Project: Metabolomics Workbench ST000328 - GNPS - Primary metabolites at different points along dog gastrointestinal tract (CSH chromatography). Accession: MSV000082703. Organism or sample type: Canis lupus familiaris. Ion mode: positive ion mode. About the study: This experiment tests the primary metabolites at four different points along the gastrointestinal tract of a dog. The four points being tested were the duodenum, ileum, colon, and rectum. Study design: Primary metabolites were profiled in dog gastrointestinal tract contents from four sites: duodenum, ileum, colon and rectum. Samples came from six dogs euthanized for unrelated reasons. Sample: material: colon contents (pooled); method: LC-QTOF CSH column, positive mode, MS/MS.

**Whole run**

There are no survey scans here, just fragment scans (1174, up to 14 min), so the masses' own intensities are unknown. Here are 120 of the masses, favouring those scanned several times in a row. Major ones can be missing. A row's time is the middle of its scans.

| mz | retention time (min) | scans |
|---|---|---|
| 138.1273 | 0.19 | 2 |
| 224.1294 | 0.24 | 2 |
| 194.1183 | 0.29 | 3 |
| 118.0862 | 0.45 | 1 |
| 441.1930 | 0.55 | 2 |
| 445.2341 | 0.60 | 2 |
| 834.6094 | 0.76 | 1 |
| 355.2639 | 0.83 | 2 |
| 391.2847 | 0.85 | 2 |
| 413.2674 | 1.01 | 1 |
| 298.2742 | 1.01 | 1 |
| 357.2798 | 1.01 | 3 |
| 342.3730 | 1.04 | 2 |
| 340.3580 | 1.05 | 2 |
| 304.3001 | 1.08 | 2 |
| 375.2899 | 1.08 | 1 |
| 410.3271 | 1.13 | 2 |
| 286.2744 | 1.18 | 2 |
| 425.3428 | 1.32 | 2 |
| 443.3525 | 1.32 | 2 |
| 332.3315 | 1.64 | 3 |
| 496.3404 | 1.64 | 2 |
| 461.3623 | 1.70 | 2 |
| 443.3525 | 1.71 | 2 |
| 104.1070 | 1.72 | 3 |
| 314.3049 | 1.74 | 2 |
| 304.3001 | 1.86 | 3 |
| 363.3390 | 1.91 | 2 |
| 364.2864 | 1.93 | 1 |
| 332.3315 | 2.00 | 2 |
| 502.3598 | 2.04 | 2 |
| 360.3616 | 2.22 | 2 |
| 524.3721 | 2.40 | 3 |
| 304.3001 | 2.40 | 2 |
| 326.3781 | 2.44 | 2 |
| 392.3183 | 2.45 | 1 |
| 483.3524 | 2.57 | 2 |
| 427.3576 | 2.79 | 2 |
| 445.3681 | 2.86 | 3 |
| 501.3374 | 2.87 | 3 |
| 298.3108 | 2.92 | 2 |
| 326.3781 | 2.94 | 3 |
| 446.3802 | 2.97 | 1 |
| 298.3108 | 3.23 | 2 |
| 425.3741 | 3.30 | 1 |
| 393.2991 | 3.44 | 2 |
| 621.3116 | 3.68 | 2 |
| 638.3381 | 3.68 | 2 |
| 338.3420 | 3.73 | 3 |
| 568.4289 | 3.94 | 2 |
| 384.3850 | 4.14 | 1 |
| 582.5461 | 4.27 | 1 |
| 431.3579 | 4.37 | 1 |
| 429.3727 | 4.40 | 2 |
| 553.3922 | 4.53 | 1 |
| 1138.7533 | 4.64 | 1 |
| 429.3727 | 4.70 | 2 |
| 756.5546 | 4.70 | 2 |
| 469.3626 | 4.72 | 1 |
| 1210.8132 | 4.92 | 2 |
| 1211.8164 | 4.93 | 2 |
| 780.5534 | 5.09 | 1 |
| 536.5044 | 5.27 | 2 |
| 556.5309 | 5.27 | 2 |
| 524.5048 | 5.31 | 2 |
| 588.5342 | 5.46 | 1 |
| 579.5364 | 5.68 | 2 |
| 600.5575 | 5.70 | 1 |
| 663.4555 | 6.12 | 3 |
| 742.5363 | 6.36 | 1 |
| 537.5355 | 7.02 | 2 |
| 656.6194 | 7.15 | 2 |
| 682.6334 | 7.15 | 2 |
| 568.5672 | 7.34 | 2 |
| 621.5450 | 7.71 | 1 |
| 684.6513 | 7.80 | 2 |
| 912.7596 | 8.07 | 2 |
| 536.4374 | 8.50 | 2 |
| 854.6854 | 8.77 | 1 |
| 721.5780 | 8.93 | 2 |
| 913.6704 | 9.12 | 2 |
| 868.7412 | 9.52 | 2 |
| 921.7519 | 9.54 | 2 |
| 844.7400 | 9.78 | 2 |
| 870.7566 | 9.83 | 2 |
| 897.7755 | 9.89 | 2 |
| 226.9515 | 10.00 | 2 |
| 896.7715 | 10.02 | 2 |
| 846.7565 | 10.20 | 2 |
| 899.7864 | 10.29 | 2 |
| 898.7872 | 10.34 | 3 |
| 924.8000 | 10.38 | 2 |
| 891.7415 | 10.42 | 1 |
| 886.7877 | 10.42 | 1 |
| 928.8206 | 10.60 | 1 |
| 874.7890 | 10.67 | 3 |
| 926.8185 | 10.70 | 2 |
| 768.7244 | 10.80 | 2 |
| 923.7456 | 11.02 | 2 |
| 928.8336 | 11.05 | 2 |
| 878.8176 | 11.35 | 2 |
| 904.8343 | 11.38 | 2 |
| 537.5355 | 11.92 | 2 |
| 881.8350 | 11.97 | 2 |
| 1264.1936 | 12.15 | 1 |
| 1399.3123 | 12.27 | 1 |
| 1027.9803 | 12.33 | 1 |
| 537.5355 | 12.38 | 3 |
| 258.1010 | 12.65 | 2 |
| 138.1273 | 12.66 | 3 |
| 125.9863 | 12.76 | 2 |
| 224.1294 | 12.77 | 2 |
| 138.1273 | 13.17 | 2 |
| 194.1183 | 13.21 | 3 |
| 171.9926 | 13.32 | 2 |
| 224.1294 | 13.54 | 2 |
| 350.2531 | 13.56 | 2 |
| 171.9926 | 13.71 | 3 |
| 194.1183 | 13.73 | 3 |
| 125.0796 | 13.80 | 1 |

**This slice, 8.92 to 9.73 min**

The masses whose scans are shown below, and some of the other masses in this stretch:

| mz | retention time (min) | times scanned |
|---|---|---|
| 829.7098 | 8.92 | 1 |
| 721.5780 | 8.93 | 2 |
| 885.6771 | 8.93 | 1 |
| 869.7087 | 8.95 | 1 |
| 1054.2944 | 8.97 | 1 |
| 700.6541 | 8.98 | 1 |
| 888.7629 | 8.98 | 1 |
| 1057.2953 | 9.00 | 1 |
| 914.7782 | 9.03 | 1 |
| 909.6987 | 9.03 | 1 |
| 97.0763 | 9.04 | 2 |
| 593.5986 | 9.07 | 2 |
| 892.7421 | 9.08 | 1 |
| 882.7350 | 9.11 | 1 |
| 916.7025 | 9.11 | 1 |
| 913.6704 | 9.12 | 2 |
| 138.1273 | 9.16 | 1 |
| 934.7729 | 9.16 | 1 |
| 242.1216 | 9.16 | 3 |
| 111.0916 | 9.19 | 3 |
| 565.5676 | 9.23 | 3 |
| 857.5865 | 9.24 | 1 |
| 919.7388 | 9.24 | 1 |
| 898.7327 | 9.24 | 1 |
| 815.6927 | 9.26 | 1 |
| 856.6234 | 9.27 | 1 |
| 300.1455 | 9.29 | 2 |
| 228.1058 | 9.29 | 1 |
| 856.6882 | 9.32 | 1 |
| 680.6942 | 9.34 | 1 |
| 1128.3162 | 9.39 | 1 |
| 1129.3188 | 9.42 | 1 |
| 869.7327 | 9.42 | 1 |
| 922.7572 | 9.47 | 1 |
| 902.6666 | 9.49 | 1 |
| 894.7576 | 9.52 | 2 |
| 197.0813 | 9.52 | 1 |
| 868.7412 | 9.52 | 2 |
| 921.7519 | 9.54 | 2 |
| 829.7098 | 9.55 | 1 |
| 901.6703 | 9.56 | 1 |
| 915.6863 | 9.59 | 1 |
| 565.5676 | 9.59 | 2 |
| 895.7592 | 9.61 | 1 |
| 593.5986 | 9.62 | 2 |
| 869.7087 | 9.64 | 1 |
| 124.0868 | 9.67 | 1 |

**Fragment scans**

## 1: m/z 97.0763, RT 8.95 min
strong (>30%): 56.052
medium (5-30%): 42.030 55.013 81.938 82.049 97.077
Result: Ion formula probably C5H9N2+. This spectrum alone may not be enough to confirm it. Much of the strong signal is not assigned to this ion.

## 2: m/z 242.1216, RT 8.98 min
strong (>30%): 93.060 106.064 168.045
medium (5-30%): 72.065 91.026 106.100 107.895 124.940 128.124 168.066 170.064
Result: Ion formula probably C12H20NO2S+. A better scan would help confirm this.

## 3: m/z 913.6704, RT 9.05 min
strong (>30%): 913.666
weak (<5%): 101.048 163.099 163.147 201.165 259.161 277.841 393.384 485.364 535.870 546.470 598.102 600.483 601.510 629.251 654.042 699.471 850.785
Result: Ion formula C57H94KO6+; adduct and structure open. Another ion of the same compound would help confirm this.

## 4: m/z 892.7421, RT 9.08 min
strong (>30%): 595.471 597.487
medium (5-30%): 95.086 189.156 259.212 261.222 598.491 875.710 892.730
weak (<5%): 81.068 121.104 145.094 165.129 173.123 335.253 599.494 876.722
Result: [M+NH4]+ of TG 54:8, C57H94O6 (rule-based lipid annotation).
Annotated peaks: 95.086 C7H11+; 261.222 C18H29O+; 595.471 C39H63O4+; 597.487 C39H65O4+; 875.710 C57H95O6+ loss of NH3; 892.730 C57H98NO6+ precursor

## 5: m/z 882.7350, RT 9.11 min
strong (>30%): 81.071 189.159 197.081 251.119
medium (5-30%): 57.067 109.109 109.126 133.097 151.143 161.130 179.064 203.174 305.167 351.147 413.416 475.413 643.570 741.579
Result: Ion formula probably C59H96NO4+. A better scan would help confirm this. Much of the strong signal is not assigned to this ion.

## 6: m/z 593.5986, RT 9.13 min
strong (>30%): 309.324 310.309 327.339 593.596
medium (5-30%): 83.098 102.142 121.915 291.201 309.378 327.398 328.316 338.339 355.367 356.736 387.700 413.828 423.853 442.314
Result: C38H77N2O2+; most likely C38H76N2O2 as [M+H]+. No structure assigned. Class: Fatty Acyls.
Ranked candidates for C38H76N2O2 [M+H]+: CCCCCCCCCCCCCCCCCC(=O)NCCNC(=O)CCCCCCCCCCCCCCCCC: 0.45; CC(C)CCCCCCCCCCCCCCC(=O)NCCNC(=O)CCCCCCCCCCCCCCC(C)C: 0.05; something else: 0.50
Annotated peaks: 309.324 C20H41N2+; 310.309 C20H40NO+; 338.339 C22H44NO+; 355.367 C22H47N2O+; 593.596 C38H77N2O2+ precursor

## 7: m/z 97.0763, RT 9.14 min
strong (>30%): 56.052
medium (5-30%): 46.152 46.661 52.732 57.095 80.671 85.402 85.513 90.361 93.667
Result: Ion formula probably C5H9N2+. A better scan would help confirm this. Much of the strong signal is not assigned to this ion.

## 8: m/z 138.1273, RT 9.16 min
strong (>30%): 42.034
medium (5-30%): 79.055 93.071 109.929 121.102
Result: Ion formula probably C9H16N+.
Annotated peaks: 42.034 C2H4N+ loss of C7H12; 79.055 C6H7+ loss of C3H9N

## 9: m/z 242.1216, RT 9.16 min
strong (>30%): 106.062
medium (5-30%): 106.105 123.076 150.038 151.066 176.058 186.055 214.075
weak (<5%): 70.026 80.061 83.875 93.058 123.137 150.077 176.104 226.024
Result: Ion formula probably C12H20NO2S+. A better scan would help confirm this. Much of the strong signal is not assigned to this ion.

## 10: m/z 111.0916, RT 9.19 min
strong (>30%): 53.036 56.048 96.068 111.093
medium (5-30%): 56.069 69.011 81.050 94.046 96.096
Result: Ion formula C6H11N2+; adduct and structure open.

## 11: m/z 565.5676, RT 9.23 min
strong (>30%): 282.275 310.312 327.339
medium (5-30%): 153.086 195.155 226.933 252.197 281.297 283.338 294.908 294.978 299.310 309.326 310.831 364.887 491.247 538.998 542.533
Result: Ion formula probably C36H73N2O2+. A better scan would help confirm this.

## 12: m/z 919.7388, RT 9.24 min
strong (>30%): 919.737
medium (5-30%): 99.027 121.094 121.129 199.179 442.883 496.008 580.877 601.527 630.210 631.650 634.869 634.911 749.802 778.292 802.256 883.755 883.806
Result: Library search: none. Formula: undetermined. Neutral losses: HCl to 883.755.

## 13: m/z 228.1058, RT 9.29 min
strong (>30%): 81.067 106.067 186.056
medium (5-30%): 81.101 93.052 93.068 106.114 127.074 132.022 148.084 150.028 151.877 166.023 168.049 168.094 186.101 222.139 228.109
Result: Ion formula probably C11H18NO2S+. A better scan would help confirm this. Much of the strong signal is not assigned to this ion.

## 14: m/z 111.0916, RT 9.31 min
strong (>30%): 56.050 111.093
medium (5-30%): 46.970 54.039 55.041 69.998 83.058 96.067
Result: Ion formula C6H11N2+; adduct and structure open.
Annotated peaks: 56.050 C3H6N+ loss of C3H5N; 111.093 C6H11N2+ precursor

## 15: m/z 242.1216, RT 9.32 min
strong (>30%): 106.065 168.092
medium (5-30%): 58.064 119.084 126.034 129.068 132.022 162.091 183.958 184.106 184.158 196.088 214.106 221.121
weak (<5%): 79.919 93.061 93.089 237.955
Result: C12H20NO2S+; most likely C12H19NO2S as [M+H]+. No structure assigned. A better scan would help confirm this.
Annotated peaks: 106.065 C7H8N+; 162.091 C10H12NO+

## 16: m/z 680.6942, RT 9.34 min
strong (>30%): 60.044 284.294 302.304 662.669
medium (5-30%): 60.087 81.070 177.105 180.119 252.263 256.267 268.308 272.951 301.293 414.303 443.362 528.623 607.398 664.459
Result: Ion formula probably C44H90NO3+.

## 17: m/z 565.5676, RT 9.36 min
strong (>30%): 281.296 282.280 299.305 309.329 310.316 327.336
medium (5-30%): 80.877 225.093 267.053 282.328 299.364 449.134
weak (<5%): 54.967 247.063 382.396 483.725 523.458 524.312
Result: Ion formula probably C36H73N2O2+. A better scan would help confirm this.

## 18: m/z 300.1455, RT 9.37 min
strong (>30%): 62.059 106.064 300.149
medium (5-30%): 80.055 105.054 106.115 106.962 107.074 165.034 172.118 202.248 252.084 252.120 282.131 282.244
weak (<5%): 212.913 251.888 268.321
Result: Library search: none. Ranked ion formulas (unconfirmed): C14H22NO6+ 0.86. If right, neutral C14H21NO6, [M+H]+. Assuming C14H22NO6+: peaks explained: 282.131 C14H20NO5+, 106.064 C7H8N+, 105.054 C4H9O3+, 62.059 C2H8NO+.

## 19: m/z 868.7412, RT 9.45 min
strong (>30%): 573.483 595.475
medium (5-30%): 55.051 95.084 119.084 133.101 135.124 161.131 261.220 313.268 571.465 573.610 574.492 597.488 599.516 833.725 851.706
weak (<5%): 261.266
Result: Ion formula C55H98NO6+; adduct and structure open. Class: Glycerolipids.
Annotated peaks: 119.084 C9H11+; 133.101 C10H13+; 161.131 C12H17+; 261.220 C18H29O+; 573.483 C37H65O4+; 595.475 C35H65NO6+•; 597.488 C39H65O4+; 851.706 C55H95O6+ loss of NH3

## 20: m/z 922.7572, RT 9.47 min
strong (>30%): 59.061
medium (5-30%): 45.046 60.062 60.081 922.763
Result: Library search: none. Formula: undetermined. By mass alone: 60.081 C3H10N+, 59.061 C2H7N2+.

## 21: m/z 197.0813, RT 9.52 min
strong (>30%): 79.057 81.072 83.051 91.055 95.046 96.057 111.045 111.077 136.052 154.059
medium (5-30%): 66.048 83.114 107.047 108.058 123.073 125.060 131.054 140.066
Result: C10H13O4+; most likely C10H12O4 as [M+H]+. No structure assigned. Much of the strong signal is not assigned to this ion.

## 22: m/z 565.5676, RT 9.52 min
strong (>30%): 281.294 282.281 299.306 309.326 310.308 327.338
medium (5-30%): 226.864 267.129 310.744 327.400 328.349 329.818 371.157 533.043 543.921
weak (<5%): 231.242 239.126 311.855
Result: Ion formula C36H73N2O2+; adduct and structure open. A better scan would help confirm this.

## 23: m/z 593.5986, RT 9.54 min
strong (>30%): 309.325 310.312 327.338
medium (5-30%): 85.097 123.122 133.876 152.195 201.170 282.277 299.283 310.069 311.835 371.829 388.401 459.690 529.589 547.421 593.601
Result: Ion formula probably C38H77N2O2+. A better scan would help confirm this.
Ranked candidates for C38H76N2O2 [M+H]+: CCCCCCCCCCCCCCCCCC(=O)NCCNC(=O)CCCCCCCCCCCCCCCCC: 0.28; CC(C)CCCCCCCCCCCCCCC(=O)NCCNC(=O)CCCCCCCCCCCCCCC(C)C: 0.10; something else: 0.62
Annotated peaks: 282.277 C18H36NO+; 309.325 C20H41N2+; 327.338 C20H43N2O+; 593.601 C38H77N2O2+ precursor

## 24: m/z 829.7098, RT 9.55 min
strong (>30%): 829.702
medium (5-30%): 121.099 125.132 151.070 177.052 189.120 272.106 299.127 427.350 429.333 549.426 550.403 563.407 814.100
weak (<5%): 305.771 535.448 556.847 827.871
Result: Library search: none. Formula: undetermined. By mass alone: 125.132 C9H17+.

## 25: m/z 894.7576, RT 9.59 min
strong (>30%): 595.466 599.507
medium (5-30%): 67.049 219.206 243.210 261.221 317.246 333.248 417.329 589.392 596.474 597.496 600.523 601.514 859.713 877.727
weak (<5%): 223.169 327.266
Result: Ion formula C57H100NO6+; adduct and structure open. Class: Glycerolipids.
Annotated peaks: 223.169 C14H23O2+; 243.210 C18H27+; 261.221 C18H29O+; 317.246 C21H33O2+; 600.523 C35H70NO6+; 601.514 C39H69O4+; 859.713 C57H95O5+ loss of H2O + NH3; 877.727 C57H97O6+ loss of NH3

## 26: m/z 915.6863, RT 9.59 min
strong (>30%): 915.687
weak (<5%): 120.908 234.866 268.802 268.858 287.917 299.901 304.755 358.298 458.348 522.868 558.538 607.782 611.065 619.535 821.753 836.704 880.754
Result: Ion formula C57H96KO6+; adduct and structure open. Another ion of the same compound would help confirm this.

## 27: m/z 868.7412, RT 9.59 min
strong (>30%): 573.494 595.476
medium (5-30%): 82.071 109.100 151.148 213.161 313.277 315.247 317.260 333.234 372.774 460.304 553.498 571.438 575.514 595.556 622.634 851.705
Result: Ion formula C55H98NO6+; adduct and structure open. Class: Glycerolipids.
Annotated peaks: 109.100 C8H13+; 151.148 C11H19+; 460.304 C27H42NO5+; 553.498 C38H65O2+; 571.438 C36H59O5+; 575.514 C41H67O+; 595.476 C35H65NO6+•

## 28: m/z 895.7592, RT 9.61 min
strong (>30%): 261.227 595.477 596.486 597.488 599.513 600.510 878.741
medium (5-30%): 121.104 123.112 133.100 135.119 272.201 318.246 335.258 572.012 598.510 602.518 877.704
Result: Ion formula probably C57H100NO6+. What was isolated is the M+1 isotope of that ion.

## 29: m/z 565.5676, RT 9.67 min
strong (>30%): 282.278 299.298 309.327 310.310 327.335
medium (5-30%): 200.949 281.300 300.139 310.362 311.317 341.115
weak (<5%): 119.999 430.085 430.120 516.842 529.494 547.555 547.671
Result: Ion formula probably C36H73N2O2+. A better scan would help confirm this.
Ranked candidates for C36H72N2O2 [M+H]+: N-[2-(hexadecanoylamino)ethyl]octadecanamide, CCCCCCCCCCCCCCCCCC(=O)NCCNC(=O)CCCCCCCCCCCCCCC: 0.16; N-[4-(hexadecanoylamino)butyl]hexadecanamide, CCCCCCCCCCCCCCCC(=O)NCCCCNC(=O)CCCCCCCCCCCCCCC: 0.09; 2-[2-(octadecanoylamino)ethyl]hexadecanamide, CCCCCCCCCCCCCCCCCC(=O)NCCC(CCCCCCCCCCCCCC)C(N)=O: 0.03; something else: 0.72
Annotated peaks: 282.278 C18H36NO+; 309.327 C20H41N2+; 310.310 C20H40NO+; 327.335 C20H43N2O+; 547.555 C36H71N2O+ loss of H2O

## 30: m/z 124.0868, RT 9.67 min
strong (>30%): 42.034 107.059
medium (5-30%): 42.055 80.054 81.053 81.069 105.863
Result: C6H10N3+; most likely C6H9N3 as [M+H]+. No structure assigned.

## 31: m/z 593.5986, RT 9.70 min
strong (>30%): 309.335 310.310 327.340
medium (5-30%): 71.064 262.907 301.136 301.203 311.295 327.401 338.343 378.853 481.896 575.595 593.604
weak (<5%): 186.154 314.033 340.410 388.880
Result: C38H77N2O2+; most likely C38H76N2O2 as [M+H]+. No structure assigned.

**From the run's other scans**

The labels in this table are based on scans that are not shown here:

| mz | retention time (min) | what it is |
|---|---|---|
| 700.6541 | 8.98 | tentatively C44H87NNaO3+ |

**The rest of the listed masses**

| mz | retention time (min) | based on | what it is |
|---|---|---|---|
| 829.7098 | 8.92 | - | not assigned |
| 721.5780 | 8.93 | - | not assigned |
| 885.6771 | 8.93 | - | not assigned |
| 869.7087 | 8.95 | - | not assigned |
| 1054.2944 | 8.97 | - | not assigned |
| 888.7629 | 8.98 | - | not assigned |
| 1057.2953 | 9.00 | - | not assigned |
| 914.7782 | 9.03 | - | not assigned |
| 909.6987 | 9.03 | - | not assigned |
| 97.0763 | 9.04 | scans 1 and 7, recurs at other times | tentatively C5H9N2+ (the spectrum may be mixed) (perhaps background, or a peak's tail) |
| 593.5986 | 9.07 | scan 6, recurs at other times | probably C38H76N2O2 [M+H]+ (perhaps background, or a peak's tail) |
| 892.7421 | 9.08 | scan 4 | TG 54:8, C57H94O6 [M+NH4]+ |
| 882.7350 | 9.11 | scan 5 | tentatively C59H96NO4+ (the spectrum may be mixed) |
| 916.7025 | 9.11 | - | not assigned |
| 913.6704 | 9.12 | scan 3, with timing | probably [M+K]+ of the molecule that gives 892.7421 (TG 54:8) |
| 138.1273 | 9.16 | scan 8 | tentatively C9H16N+ |
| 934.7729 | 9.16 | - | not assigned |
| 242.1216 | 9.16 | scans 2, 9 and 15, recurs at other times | probably C12H19NO2S [M+H]+ (perhaps background, or a peak's tail) |
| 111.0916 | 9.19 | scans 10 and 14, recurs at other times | probably C6H11N2+ (perhaps background, or a peak's tail) |
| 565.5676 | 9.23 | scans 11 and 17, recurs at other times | tentatively C36H73N2O2+ (perhaps background, or a peak's tail) |
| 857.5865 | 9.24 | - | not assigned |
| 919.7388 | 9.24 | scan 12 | not assigned |
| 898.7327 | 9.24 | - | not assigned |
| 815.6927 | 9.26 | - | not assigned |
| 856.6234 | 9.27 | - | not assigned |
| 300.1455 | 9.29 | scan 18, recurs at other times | not assigned (perhaps background, or a peak's tail) |
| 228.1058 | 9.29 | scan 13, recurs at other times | tentatively C11H18NO2S+ (the spectrum may be mixed) (perhaps background, or a peak's tail) |
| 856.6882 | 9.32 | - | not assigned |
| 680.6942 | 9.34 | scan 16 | tentatively C44H90NO3+ |
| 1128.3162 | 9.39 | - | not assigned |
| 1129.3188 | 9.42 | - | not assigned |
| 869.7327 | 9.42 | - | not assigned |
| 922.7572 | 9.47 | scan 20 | not assigned |
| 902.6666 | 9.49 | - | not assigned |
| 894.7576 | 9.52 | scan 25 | C57H100NO6+ |
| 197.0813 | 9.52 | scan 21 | probably C10H12O4 [M+H]+ (the spectrum may be mixed) |
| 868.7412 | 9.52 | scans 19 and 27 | C55H98NO6+ |
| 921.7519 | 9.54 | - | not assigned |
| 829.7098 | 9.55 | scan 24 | not assigned |
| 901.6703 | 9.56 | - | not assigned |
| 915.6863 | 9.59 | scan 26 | probably C57H96KO6+ |
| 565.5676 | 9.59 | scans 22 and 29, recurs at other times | probably C36H73N2O2+ (perhaps background, or a peak's tail) |
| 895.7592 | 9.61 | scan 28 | perhaps an isotope peak of C57H100NO6+ |
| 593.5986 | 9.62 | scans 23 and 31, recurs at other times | probably C38H76N2O2 [M+H]+ (perhaps background, or a peak's tail) |
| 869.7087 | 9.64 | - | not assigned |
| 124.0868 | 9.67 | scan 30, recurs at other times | probably C6H9N3 [M+H]+ (perhaps background, or a peak's tail) |

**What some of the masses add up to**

- At 9.08 min, 2 masses probably come from one molecule, TG 54:8 (C57H94O6): 892.7421 [M+NH4]+ and 913.6704 [M+K]+.